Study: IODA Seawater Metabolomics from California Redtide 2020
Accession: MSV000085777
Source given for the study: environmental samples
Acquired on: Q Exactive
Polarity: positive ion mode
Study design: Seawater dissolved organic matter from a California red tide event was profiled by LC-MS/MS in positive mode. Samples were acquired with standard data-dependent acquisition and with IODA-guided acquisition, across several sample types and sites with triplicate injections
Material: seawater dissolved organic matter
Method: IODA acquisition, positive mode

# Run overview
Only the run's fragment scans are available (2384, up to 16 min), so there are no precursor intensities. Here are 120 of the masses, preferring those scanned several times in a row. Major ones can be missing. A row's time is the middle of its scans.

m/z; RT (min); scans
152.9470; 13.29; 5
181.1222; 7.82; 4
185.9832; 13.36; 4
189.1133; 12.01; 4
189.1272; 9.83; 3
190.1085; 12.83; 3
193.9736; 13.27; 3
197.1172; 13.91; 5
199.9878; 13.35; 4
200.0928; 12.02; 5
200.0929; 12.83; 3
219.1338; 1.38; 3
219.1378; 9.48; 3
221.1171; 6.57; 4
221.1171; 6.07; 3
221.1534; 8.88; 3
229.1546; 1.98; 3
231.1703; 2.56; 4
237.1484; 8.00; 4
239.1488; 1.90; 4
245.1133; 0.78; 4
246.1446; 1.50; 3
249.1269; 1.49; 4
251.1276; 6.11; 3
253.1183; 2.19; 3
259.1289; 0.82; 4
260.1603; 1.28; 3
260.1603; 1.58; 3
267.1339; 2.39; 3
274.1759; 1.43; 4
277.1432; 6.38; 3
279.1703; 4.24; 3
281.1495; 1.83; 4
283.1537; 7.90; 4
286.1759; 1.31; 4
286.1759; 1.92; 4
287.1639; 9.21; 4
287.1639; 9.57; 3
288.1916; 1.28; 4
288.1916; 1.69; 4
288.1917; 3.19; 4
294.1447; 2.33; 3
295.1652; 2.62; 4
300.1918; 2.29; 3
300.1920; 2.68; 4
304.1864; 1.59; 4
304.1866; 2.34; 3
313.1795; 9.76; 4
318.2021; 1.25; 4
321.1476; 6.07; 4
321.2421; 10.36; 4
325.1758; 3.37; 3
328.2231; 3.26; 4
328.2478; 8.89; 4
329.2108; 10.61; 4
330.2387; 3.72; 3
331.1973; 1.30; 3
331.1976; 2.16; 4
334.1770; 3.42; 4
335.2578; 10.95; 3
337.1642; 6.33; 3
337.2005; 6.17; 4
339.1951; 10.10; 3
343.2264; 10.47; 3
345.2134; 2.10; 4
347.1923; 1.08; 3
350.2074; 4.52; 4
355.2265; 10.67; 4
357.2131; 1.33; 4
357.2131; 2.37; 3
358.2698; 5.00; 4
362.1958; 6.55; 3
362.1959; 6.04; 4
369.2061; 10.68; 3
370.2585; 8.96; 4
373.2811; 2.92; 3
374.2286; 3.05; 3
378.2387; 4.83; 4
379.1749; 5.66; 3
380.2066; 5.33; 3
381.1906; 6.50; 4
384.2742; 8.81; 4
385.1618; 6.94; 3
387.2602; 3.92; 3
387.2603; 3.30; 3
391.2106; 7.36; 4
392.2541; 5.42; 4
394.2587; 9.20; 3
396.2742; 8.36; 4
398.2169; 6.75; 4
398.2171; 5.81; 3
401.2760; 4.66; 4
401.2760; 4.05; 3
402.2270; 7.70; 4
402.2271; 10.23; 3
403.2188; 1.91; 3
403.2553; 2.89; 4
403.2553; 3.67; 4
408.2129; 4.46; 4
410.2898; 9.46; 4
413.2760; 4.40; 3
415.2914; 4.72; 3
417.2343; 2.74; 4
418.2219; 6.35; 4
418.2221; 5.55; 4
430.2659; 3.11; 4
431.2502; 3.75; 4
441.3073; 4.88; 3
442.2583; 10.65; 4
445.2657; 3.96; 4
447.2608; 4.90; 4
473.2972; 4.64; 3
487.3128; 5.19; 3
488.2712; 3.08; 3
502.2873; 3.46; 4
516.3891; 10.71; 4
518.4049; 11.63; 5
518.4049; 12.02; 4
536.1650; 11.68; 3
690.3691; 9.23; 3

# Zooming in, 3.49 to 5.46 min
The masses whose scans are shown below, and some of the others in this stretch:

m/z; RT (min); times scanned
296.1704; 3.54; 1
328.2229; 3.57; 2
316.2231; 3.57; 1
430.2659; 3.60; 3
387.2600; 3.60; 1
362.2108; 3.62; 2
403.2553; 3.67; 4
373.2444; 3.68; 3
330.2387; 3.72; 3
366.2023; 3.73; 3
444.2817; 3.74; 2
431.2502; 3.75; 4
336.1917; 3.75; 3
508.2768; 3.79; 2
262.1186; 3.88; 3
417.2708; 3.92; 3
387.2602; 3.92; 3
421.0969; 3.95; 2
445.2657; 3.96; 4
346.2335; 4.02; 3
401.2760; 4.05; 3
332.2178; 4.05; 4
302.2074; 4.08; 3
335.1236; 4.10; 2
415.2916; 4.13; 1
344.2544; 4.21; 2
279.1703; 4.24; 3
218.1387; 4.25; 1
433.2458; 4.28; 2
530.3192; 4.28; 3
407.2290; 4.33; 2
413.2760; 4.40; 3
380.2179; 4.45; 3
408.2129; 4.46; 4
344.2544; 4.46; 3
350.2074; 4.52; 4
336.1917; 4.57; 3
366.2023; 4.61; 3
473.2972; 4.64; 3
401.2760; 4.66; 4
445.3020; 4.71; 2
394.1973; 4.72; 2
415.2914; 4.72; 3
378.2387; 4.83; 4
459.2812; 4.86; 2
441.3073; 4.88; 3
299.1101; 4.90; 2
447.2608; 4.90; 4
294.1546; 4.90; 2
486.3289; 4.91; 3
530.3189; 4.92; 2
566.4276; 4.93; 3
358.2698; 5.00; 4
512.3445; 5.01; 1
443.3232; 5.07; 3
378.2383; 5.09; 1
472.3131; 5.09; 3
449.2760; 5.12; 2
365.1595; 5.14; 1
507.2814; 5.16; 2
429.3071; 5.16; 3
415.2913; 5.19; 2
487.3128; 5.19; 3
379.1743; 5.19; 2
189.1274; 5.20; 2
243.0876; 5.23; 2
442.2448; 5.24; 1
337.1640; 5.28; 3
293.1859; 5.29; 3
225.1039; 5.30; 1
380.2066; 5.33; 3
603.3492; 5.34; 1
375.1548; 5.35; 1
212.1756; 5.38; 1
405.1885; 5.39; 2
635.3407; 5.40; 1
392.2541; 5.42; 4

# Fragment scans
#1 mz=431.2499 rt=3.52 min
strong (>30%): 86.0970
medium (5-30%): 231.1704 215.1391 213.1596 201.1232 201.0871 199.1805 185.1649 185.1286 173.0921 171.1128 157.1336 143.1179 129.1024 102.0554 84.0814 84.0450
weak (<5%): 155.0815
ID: C19H35N4O7+; most likely C19H34N4O7 as [M+H]+. No structure assigned. (p = 0.97).
Peak assignments: 84.0450: C4H6NO+; 84.0814: C5H10N+; 86.0970: C5H12N+; 102.0554: C4H8NO2+; 129.1024: C6H13N2O+; 143.1179: C7H15N2O+; 155.0815: C7H11N2O2+; 157.1336: C8H17N2O+; 171.1128: C8H15N2O2+; 173.0921: C7H13N2O3+; 185.1286: C9H17N2O2+; 185.1649: C10H21N2O+; 199.1805: C11H23N2O+; 201.0871: C8H13N2O4+; 201.1232: C9H17N2O3+; 213.1596: C11H21N2O2+; 215.1391: C10H19N2O3+; 231.1704: C11H23N2O3+

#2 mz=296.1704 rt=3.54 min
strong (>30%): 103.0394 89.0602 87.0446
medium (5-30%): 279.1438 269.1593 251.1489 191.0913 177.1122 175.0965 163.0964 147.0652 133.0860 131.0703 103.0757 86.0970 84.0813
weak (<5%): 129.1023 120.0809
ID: The ion is C12H26NO7+. (p = 0.91).
Peak assignments: 87.0446: C4H7O2+; 89.0602: C4H9O2+; 103.0394: C4H7O3+; 103.0757: C5H11O2+; 131.0703: C6H11O3+; 163.0964: C7H15O4+; 175.0965: C8H15O4+; 177.1122: C8H17O4+; 191.0913: C8H15O5+; 251.1489: C11H23O6+ (loss of CH3NO); 269.1593: C11H25O7+ (loss of HCN); 279.1438: C12H23O7+ (loss of NH3)

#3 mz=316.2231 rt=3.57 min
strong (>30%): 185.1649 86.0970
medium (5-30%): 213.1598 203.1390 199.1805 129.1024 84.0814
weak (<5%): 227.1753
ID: C15H30N3O4+; most likely C15H29N3O4 as [M+H]+. No structure assigned. (p = 0.99). Class: Polypeptides.
Peak assignments: 84.0814: C5H10N+; 86.0970: C5H12N+; 129.1024: C6H13N2O+; 185.1649: C10H21N2O+; 199.1805: C11H23N2O+; 203.1390: C9H19N2O3+; 213.1598: C11H21N2O2+; 227.1753: C12H23N2O2+ (loss of C3H7NO2)

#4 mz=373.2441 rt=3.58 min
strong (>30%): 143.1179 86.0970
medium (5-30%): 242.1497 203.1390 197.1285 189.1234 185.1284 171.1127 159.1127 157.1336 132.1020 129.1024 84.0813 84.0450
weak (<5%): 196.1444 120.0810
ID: C17H33N4O5+; most likely C17H32N4O5 as [M+H]+. No structure assigned. (p = 0.95).
Peak assignments: 84.0450: C4H6NO+; 84.0813: C5H10N+; 86.0970: C5H12N+; 120.0810: C8H10N+; 129.1024: C6H13N2O+; 132.1020: C6H14NO2+; 143.1179: C7H15N2O+; 157.1336: C8H17N2O+; 159.1127: C7H15N2O2+; 171.1127: C8H15N2O2+; 185.1284: C9H17N2O2+; 189.1234: C8H17N2O3+; 196.1444: C10H18N3O+; 197.1285: C10H17N2O2+; 203.1390: C9H19N2O3+; 242.1497: C11H20N3O3+

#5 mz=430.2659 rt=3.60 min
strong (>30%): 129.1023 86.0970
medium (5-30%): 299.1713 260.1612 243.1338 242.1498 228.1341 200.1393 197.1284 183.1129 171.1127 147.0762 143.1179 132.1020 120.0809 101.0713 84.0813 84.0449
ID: C19H36N5O6+; most likely C19H35N5O6 as [M+H]+. No structure assigned. (p = 0.90).
Peak assignments: 84.0449: C4H6NO+; 84.0813: C5H10N+; 86.0970: C5H12N+; 101.0713: C4H9N2O+; 120.0809: C8H10N+; 129.1023: C6H13N2O+; 132.1020: C6H14NO2+; 143.1179: C7H15N2O+; 171.1127: C8H15N2O2+; 183.1129: C9H15N2O2+; 197.1284: C10H17N2O2+; 200.1393: C9H18N3O2+; 228.1341: C10H18N3O3+; 242.1498: C11H20N3O3+; 243.1338: C11H19N2O4+; 260.1612: C11H22N3O4+; 299.1713: C13H23N4O4+

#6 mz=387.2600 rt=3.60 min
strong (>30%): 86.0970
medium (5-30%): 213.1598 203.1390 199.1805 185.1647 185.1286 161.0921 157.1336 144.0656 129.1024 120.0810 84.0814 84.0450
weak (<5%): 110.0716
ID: C18H35N4O5+; most likely C18H34N4O5 as [M+H]+. No structure assigned. (p = 0.95). Class: Polypeptides.
Peak assignments: 84.0450: C4H6NO+; 84.0814: C5H10N+; 86.0970: C5H12N+; 110.0716: C5H8N3+; 120.0810: C8H10N+; 129.1024: C6H13N2O+; 144.0656: C6H10NO3+; 157.1336: C8H17N2O+; 161.0921: C6H13N2O3+; 185.1286: C9H17N2O2+; 185.1647: C10H21N2O+; 199.1805: C11H23N2O+; 203.1390: C9H19N2O3+; 213.1598: C11H21N2O2+

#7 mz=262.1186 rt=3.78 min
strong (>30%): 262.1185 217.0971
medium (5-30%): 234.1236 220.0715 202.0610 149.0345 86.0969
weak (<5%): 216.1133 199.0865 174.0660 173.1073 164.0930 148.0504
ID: [M+H]+, C13H15N3O3, CC(C)C1(C)N=C(c2ncccc2C(=O)O)NC1=O, Imazapyr [level 2] Isomers are not excluded.
Peak assignments: 86.0969: C5H12N+; 148.0504: C7H6N3O+; 149.0345: C7H5N2O2+; 173.1073: C11H13N2+ (loss of C2H3NO3); 174.0660: C9H8N3O+ (loss of C4H8O2); 199.0865: C12H11N2O+ (loss of CH5NO2); 202.0610: C10H8N3O2+ (loss of C3H8O); 216.1133: C12H14N3O+ (loss of CH2O2); 217.0971: C12H13N2O2+ (loss of CH3NO); 220.0715: C10H10N3O3+ (loss of C3H6); 234.1236: C12H16N3O2+ (loss of CO); 262.1185: C13H16N3O3+ precursor

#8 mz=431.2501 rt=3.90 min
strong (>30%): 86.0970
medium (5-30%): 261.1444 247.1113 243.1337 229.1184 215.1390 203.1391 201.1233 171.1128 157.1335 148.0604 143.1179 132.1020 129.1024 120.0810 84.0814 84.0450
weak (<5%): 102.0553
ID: C19H35N4O7+; most likely C19H34N4O7 as [M+H]+. No structure assigned. (p = 0.94).
Peak assignments: 84.0450: C4H6NO+; 84.0814: C5H10N+; 86.0970: C5H12N+; 102.0553: C4H8NO2+; 120.0810: C8H10N+; 129.1024: C6H13N2O+; 132.1020: C6H14NO2+; 143.1179: C7H15N2O+; 148.0604: C5H10NO4+; 157.1335: C8H17N2O+; 171.1128: C8H15N2O2+; 201.1233: C9H17N2O3+; 203.1391: C9H19N2O3+; 215.1390: C10H19N2O3+; 229.1184: C10H17N2O4+; 243.1337: C11H19N2O4+; 261.1444: C11H21N2O5+

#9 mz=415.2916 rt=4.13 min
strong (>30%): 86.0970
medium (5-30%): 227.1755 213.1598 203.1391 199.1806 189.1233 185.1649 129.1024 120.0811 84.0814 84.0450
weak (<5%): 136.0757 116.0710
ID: C20H39N4O5+; most likely C20H38N4O5 as [M+H]+. No structure assigned. (p = 0.96).
Peak assignments: 84.0450: C4H6NO+; 84.0814: C5H10N+; 86.0970: C5H12N+; 116.0710: C5H10NO2+; 120.0811: C8H10N+; 129.1024: C6H13N2O+; 136.0757: C8H10NO+; 185.1649: C10H21N2O+; 189.1233: C8H17N2O3+; 199.1806: C11H23N2O+; 203.1391: C9H19N2O3+; 213.1598: C11H21N2O2+; 227.1755: C12H23N2O2+

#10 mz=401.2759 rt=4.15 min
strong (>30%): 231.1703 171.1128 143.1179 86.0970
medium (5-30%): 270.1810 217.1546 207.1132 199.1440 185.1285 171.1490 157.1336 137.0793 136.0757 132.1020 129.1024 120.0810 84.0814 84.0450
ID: C19H37N4O5+; most likely C19H36N4O5 as [M+H]+. No structure assigned. (p = 0.96).
Peak assignments: 84.0450: C4H6NO+; 84.0814: C5H10N+; 86.0970: C5H12N+; 120.0810: C8H10N+; 129.1024: C6H13N2O+; 132.1020: C6H14NO2+; 136.0757: C8H10NO+; 143.1179: C7H15N2O+; 157.1336: C8H17N2O+; 171.1128: C8H15N2O2+; 171.1490: C9H19N2O+; 185.1285: C9H17N2O2+; 199.1440: C10H19N2O2+; 207.1132: C11H15N2O2+; 217.1546: C10H21N2O3+; 231.1703: C11H23N2O3+; 270.1810: C13H24N3O3+

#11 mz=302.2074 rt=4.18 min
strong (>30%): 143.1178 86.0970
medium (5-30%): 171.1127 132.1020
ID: C14H28N3O4+; most likely C14H27N3O4 as [M+H]+. No structure assigned. (p = 0.99).
Peak assignments: 86.0970: C5H12N+; 132.1020: C6H14NO2+; 143.1178: C7H15N2O+; 171.1127: C8H15N2O2+
Structure candidates for C14H27N3O4 [M+H]+, most likely first: 0.17 Gly-Ile-Ile, CCC(C)C(NC(=O)C(NC(=O)CN)C(C)CC)C(=O)O; 0.05 Gly-Leu-Ile, CCC(C)C(NC(=O)C(CC(C)C)NC(=O)CN)C(=O)O; 0.04 Gly-Ile-Leu, CCC(C)C(NC(=O)CN)C(=O)NC(CC(C)C)C(=O)O; 0.74 not listed

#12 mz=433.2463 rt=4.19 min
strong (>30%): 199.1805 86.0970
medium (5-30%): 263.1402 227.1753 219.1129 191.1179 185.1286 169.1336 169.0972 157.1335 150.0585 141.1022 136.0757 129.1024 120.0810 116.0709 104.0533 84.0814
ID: Tentative composition C19H37N4O5S+. (p = 0.68).
Peak assignments: 84.0814: C5H10N+; 86.0970: C5H12N+; 104.0533: C4H10NS+; 116.0709: C5H10NO2+; 120.0810: C8H10N+; 129.1024: C6H13N2O+; 136.0757: C8H10NO+; 141.1022: C7H13N2O+; 150.0585: C5H12NO2S+; 157.1335: C8H17N2O+; 169.0972: C8H13N2O2+; 169.1336: C9H17N2O+; 185.1286: C9H17N2O2+; 191.1179: C11H15N2O+; 199.1805: C11H23N2O+; 219.1129: C12H15N2O2+; 227.1753: C12H23N2O2+

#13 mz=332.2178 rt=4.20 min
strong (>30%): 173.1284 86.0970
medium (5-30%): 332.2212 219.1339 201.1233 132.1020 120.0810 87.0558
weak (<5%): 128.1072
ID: C15H30N3O5+; most likely C15H29N3O5 as [M+H]+. No structure assigned. (p = 0.98).
Peak assignments: 86.0970: C5H12N+; 87.0558: C3H7N2O+; 120.0810: C8H10N+; 128.1072: C7H14NO+; 132.1020: C6H14NO2+; 173.1284: C8H17N2O2+; 201.1233: C9H17N2O3+; 219.1339: C9H19N2O4+; 332.2212: C15H30N3O5+ precursor
Structure candidates for C15H29N3O5 [M+H]+, most likely first: 0.11 Ile-Ser-Ile, CCC(C)C(N)C(=O)NC(CO)C(=O)NC(C(=O)O)C(C)CC; 0.06 Leu-Ser-Leu, CC(C)CC(N)C(=O)NC(CO)C(=O)NC(CC(C)C)C(=O)O; 0.04 Ile-Ser-Leu, CCC(C)C(N)C(=O)NC(CO)C(=O)NC(CC(C)C)C(=O)O; 0.04 Leu-Ser-Ile, CCC(C)C(NC(=O)C(CO)NC(=O)C(N)CC(C)C)C(=O)O; 0.75 not listed

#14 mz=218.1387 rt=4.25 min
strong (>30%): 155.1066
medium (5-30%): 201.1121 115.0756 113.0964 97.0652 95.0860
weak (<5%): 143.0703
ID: The ion is C10H20NO4+. (p = 1.00).
Peak assignments: 95.0860: C7H11+; 97.0652: C6H9O+; 113.0964: C7H13O+; 115.0756: C6H11O2+; 143.0703: C7H11O3+ (loss of C3H9NO); 155.1066: C9H15O2+ (loss of CH5NO2); 201.1121: C10H17O4+ (loss of NH3)

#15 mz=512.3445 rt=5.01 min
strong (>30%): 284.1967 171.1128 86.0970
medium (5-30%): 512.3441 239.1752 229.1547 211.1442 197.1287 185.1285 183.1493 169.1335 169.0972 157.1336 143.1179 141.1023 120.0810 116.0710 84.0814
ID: Tentative composition C25H46N5O6+. A better scan would help confirm this. (p = 0.77).
Peak assignments: 84.0814: C5H10N+; 86.0970: C5H12N+; 116.0710: C5H10NO2+; 120.0810: C8H10N+; 141.1023: C7H13N2O+; 143.1179: C7H15N2O+; 157.1336: C8H17N2O+; 169.0972: C8H13N2O2+; 169.1335: C9H17N2O+; 171.1128: C8H15N2O2+; 183.1493: C10H19N2O+; 185.1285: C9H17N2O2+; 197.1287: C10H17N2O2+; 211.1442: C11H19N2O2+; 229.1547: C11H21N2O3+; 239.1752: C13H23N2O2+; 284.1967: C14H26N3O3+; 512.3441: C25H46N5O6+ precursor

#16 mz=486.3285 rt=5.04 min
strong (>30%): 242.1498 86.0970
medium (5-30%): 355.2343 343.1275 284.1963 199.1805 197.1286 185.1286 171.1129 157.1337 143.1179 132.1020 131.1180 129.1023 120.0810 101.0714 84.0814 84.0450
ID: C23H44N5O6+; most likely C23H43N5O6 as [M+H]+. No structure assigned. (p = 0.81).
Peak assignments: 84.0450: C4H6NO+; 84.0814: C5H10N+; 86.0970: C5H12N+; 101.0714: C4H9N2O+; 120.0810: C8H10N+; 129.1023: C6H13N2O+; 131.1180: C6H15N2O+; 132.1020: C6H14NO2+; 143.1179: C7H15N2O+; 157.1337: C8H17N2O+; 171.1129: C8H15N2O2+; 185.1286: C9H17N2O2+; 197.1286: C10H17N2O2+; 199.1805: C11H23N2O+; 242.1498: C11H20N3O3+; 355.2343: C17H31N4O4+

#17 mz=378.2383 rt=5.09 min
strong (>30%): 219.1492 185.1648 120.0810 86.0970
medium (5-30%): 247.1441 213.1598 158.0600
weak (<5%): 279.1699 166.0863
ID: Tentatively Val-Leu-Phe, CC(C)CC(NC(=O)C(N)C(C)C)C(=O)NC(Cc1ccccc1)C(=O)O or a related isomer (C20H31N3O4, [M+H]+). (p = 0.51). Class: Polypeptides.
Peak assignments: 86.0970: C5H12N+; 120.0810: C8H10N+; 158.0600: C10H8NO+; 166.0863: C9H12NO2+; 185.1648: C10H21N2O+; 213.1598: C11H21N2O2+; 219.1492: C13H19N2O+; 247.1441: C14H19N2O2+; 279.1699: C15H23N2O3+ (loss of C5H9NO)

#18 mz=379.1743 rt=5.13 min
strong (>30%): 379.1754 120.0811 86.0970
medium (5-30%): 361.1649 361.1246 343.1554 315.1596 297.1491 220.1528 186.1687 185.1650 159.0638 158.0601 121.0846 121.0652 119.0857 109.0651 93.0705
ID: Losses from the precursor: H2O to 361.1649, CH2O2 + H2O to 315.1596. Fragments with one fitting formula: 121.0652 C8H9O+, 120.0811 C8H10N+, 119.0857 C9H11+, 109.0651 C7H9O+, 93.0705 C7H9+, 86.0970 C5H12N+. Commonly read as 120.0811 (phenylalanine immonium), 86.0970 (leucine or isoleucine immonium), though other structures fit. Formula: undetermined. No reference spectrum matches.

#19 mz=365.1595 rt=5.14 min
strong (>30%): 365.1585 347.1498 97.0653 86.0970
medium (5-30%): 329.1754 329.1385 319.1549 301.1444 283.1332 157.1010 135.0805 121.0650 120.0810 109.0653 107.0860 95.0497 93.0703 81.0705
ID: Losses from the precursor: H2O to 347.1498, 2 H2O to 329.1385, CH2O2 to 319.1549, CH2O2 + H2O to 301.1444. Fragments with one fitting formula: 157.1010 C12H13+, 135.0805 C9H11O+, 121.0650 C8H9O+, 120.0810 C8H10N+, 109.0653 C7H9O+, 107.0860 C8H11+, 97.0653 C6H9O+, 95.0497 C6H7O+, 93.0703 C7H9+, 86.0970 C5H12N+, 81.0705 C6H9+. Commonly read as 120.0810 (phenylalanine immonium), 86.0970 (leucine or isoleucine immonium), though other structures fit. Formula: undetermined. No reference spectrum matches.

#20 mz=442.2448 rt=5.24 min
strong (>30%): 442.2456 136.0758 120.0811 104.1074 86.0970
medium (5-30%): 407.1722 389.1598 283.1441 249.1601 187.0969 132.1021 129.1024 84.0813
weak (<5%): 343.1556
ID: Fragments with one fitting formula: 136.0758 C8H10NO+, 132.1021 C6H14NO2+, 129.1024 C6H13N2O+, 120.0811 C8H10N+, 104.1074 C5H14NO+, 86.0970 C5H12N+, 84.0813 C5H10N+. Commonly read as 136.0758 (tyrosine immonium), 120.0811 (phenylalanine immonium), 104.1074 (choline), though other structures fit. Tentative formulas, best first: C23H32N5O4+ 0.34. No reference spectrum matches.

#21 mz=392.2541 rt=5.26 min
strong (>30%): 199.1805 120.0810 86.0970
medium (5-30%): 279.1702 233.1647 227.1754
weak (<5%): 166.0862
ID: C21H34N3O4+; most likely C21H33N3O4 as [M+H]+. No structure assigned. (p = 0.99). Class: Polypeptides.
Peak assignments: 86.0970: C5H12N+; 120.0810: C8H10N+; 166.0862: C9H12NO2+; 199.1805: C11H23N2O+; 227.1754: C12H23N2O2+; 233.1647: C14H21N2O+; 279.1702: C15H23N2O3+
Structure candidates for C21H33N3O4 [M+H]+, most likely first: 0.14 Leu-Leu-Phe, CC(C)CC(N)C(=O)NC(CC(C)C)C(=O)NC(Cc1ccccc1)C(=O)O; 0.05 Ile-Leu-Phe, CCC(C)C(N)C(=O)NC(CC(C)C)C(=O)NC(Cc1ccccc1)C(=O)O; 0.04 Ile-Ile-Phe, CCC(C)C(N)C(=O)NC(C(=O)NC(Cc1ccccc1)C(=O)O)C(C)CC; 0.03 Leu-Ile-Phe, CCC(C)C(NC(=O)C(N)CC(C)C)C(=O)NC(Cc1ccccc1)C(=O)O; 0.74 not listed

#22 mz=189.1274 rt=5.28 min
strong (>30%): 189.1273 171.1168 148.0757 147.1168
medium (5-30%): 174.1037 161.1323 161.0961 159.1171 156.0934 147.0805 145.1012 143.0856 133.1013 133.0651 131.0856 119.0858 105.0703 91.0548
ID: The ion is C13H17O+. (p = 1.00).
Peak assignments: 91.0548: C7H7+ (loss of C6H10O); 105.0703: C8H9+ (loss of C5H8O); 119.0858: C9H11+ (loss of C4H6O); 131.0856: C10H11+ (loss of C3H6O); 133.0651: C9H9O+ (loss of C4H8); 143.0856: C11H11+ (loss of C2H6O); 147.1168: C11H15+ (loss of C2H2O); 156.0934: C12H12+•; 159.1171: C12H15+ (loss of CH2O); 161.0961: C11H13O+ (loss of C2H4); 161.1323: C12H17+ (loss of CO); 171.1168: C13H15+ (loss of H2O); 174.1037: C12H14O+•; 189.1273: C13H17O+ precursor

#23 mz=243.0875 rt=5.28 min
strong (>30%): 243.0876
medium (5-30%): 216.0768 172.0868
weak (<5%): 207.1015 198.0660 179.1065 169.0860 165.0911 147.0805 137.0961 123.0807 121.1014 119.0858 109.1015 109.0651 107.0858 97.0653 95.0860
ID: [M+H]+ of C12H10N4O2; probably lumichrome, Cc1cc2nc3[nH]c(=O)[nH]c(=O)c3nc2cc1C or a near isomer.

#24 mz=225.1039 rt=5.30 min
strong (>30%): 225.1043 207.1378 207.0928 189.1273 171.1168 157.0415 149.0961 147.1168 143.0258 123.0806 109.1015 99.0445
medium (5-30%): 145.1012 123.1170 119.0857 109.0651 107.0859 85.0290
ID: C13H18ClO+; most likely C13H17ClO as [M+H]+. No structure assigned. (p = 0.89).
Peak assignments: 107.0859: C8H11+; 109.0651: C7H9O+; 109.1015: C8H13+; 119.0857: C9H11+; 123.0806: C8H11O+; 123.1170: C9H15+; 143.0258: C7H8ClO+ (loss of C6H10); 147.1168: C11H15+ (loss of C2H3ClO); 149.0961: C10H13O+ (loss of C3H5Cl); 157.0415: C8H10ClO+ (loss of C5H8); 171.1168: C13H15+; 189.1273: C13H17O+ (loss of HCl); 225.1043: C13H18ClO+ precursor

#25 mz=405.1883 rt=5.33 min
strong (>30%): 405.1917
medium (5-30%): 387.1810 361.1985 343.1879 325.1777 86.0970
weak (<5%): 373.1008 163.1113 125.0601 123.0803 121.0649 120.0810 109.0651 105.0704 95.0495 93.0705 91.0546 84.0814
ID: Losses from the precursor: CO2 to 361.1985. Fragments with one fitting formula: 125.0601 C7H9O2+, 123.0803 C8H11O+, 121.0649 C8H9O+, 120.0810 C8H10N+, 109.0651 C7H9O+, 105.0704 C8H9+, 95.0495 C6H7O+, 93.0705 C7H9+, 91.0546 C7H7+, 86.0970 C5H12N+, 84.0814 C5H10N+. Commonly read as 120.0810 (phenylalanine immonium), 86.0970 (leucine or isoleucine immonium), though other structures fit. Formula: undetermined. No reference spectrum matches.

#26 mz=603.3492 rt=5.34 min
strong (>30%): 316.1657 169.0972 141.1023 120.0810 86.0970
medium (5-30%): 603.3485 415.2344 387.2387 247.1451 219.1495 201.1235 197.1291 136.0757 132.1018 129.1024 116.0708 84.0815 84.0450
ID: Fragments with one fitting formula: 169.0972 C8H13N2O2+, 141.1023 C7H13N2O+, 136.0757 C8H10NO+, 132.1018 C6H14NO2+, 129.1024 C6H13N2O+, 120.0810 C8H10N+, 116.0708 C5H10NO2+, 86.0970 C5H12N+, 84.0815 C5H10N+, 84.0450 C4H6NO+. Commonly read as 120.0810 (phenylalanine immonium), 86.0970 (leucine or isoleucine immonium), though other structures fit. Tentative formulas, best first: C30H47N6O7+ 0.08. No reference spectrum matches.

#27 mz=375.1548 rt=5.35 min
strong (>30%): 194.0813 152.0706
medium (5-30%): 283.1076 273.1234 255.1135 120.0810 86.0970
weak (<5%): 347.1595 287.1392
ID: C19H23N2O6+; most likely C19H22N2O6 as [M+H]+. No structure assigned. (p = 0.78).
Peak assignments: 86.0970: C5H12N+; 120.0810: C8H10N+; 152.0706: C8H10NO2+; 194.0813: C10H12NO3+; 255.1135: C15H15N2O2+; 273.1234: C15H17N2O3+; 283.1076: C16H15N2O3+ (loss of C3H8O3); 287.1392: C16H19N2O3+ (loss of C3H4O3); 347.1595: C18H23N2O5+ (loss of CO)
Structure candidates for C19H22N2O6 [M+H]+, most likely first: 0.46 Cc1c(C=O)[nH]c(Cc2[nH]c(C=O)c(C)c2CCC(=O)O)c1CCC(=O)O; 0.03 Cc1c(Cc2[nH]c(C=O)c(CCC(=O)O)c2C)[nH]c(C=O)c1CCC(=O)O (in silico); 0.51 not listed

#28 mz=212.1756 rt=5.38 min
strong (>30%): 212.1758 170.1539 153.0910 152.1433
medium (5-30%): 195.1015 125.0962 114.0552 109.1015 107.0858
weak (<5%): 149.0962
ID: Tentative composition C11H22N3O+. (p = 0.69).
Peak assignments: 107.0858: C8H11+; 109.1015: C8H13+; 125.0962: C8H13O+ (loss of C3H9N3); 152.1433: C10H18N+ (loss of CH4N2O); 170.1539: C10H20NO+ (loss of CH2N2); 212.1758: C11H22N3O+ precursor

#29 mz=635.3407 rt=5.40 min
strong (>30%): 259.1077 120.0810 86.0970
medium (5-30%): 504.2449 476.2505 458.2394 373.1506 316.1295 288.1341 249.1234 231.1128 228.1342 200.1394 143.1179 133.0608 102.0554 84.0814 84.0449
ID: C30H47N6O9+; most likely C30H46N6O9 as [M+H]+. No structure assigned. (p = 0.78).
Peak assignments: 84.0449: C4H6NO+; 84.0814: C5H10N+; 86.0970: C5H12N+; 102.0554: C4H8NO2+; 120.0810: C8H10N+; 133.0608: C4H9N2O3+; 143.1179: C7H15N2O+; 200.1394: C9H18N3O2+; 228.1342: C10H18N3O3+; 231.1128: C13H15N2O2+; 249.1234: C13H17N2O3+; 259.1077: C14H15N2O3+; 288.1341: C15H18N3O3+; 316.1295: C16H18N3O4+; 476.2505: C23H34N5O6+; 504.2449: C24H34N5O7+

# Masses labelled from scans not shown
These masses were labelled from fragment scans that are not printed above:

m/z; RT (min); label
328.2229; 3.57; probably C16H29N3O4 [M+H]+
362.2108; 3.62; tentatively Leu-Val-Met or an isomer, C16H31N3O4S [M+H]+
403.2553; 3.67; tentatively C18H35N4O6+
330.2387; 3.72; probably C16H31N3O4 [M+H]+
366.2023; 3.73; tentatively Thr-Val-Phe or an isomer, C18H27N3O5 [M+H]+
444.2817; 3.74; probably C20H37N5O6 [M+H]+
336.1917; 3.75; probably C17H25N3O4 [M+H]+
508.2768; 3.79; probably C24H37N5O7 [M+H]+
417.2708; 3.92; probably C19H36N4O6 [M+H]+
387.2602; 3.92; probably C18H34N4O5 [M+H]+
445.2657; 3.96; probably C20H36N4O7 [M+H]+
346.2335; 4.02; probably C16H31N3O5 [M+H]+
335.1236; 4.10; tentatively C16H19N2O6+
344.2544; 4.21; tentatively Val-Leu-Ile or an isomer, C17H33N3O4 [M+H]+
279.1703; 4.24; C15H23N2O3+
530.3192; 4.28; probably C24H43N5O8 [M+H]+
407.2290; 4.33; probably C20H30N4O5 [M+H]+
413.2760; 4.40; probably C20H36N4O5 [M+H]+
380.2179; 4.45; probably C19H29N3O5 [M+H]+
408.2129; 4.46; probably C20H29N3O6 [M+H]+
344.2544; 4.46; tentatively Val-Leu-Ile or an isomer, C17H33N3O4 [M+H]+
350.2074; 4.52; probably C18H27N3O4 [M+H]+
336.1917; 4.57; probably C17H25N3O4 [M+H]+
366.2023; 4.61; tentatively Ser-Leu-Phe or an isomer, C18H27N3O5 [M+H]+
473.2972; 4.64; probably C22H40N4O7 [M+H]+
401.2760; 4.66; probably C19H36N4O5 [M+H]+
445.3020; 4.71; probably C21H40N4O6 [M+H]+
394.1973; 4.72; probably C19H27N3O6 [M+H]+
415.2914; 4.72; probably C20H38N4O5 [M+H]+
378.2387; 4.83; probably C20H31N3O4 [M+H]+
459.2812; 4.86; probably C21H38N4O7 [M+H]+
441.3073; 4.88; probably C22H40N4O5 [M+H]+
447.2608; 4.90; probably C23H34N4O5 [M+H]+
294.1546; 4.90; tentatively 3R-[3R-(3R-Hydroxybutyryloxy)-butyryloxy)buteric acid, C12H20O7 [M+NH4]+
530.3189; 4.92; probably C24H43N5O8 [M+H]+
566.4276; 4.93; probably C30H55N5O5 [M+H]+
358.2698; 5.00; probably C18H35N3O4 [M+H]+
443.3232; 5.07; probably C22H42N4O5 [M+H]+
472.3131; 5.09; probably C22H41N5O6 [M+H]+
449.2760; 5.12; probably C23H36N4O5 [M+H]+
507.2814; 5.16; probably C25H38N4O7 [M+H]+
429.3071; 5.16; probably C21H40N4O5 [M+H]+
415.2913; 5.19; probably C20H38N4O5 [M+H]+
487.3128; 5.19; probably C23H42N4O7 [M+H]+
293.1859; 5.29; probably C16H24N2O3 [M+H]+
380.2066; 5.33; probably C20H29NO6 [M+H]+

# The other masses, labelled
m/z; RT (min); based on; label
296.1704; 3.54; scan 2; C12H26NO7+
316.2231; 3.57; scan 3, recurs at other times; probably C15H29N3O4 [M+H]+ (perhaps background, or a peak's tail)
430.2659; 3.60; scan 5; probably C19H35N5O6 [M+H]+
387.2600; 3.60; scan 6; probably C18H34N4O5 [M+H]+
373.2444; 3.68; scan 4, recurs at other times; probably C17H32N4O5 [M+H]+ (perhaps background, or a peak's tail)
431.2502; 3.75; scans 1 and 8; probably C19H34N4O7 [M+H]+
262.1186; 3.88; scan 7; putatively Imazapyr, C13H15N3O3 [M+H]+
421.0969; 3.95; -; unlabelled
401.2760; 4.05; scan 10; probably C19H36N4O5 [M+H]+
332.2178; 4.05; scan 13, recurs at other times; probably C15H29N3O5 [M+H]+ (perhaps background, or a peak's tail)
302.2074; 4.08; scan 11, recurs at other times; probably C14H27N3O4 [M+H]+ (perhaps background, or a peak's tail)
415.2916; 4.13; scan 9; probably C20H38N4O5 [M+H]+
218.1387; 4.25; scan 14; C10H20NO4+
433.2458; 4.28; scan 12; tentatively C19H37N4O5S+
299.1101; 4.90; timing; probably [M+Na]+ of the molecule that gives 294.1546 (C12H20O7)
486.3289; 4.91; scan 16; probably C23H43N5O6 [M+H]+
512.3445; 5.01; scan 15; tentatively C25H46N5O6+
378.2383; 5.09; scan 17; tentatively Val-Leu-Phe or an isomer, C20H31N3O4 [M+H]+
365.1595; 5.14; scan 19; unlabelled
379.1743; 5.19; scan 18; unlabelled
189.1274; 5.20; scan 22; C13H17O+
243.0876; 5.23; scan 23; likely lumichrome or an isomer, C12H10N4O2 [M+H]+
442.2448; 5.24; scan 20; unlabelled
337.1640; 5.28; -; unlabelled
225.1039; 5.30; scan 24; probably C13H17ClO [M+H]+
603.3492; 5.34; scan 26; unlabelled
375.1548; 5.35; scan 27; probably C19H22N2O6 [M+H]+
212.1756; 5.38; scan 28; tentatively C11H22N3O+
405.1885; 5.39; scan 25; unlabelled
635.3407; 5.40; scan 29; probably C30H46N6O9 [M+H]+
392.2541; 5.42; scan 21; probably C21H33N3O4 [M+H]+

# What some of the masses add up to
- At 4.90 min, 2 masses probably come from one molecule, tentatively 3R-[3R-(3R-Hydroxybutyryloxy)-butyryloxy)buteric acid (C12H20O7): 294.1546 [M+NH4]+ and 299.1101 [M+Na]+.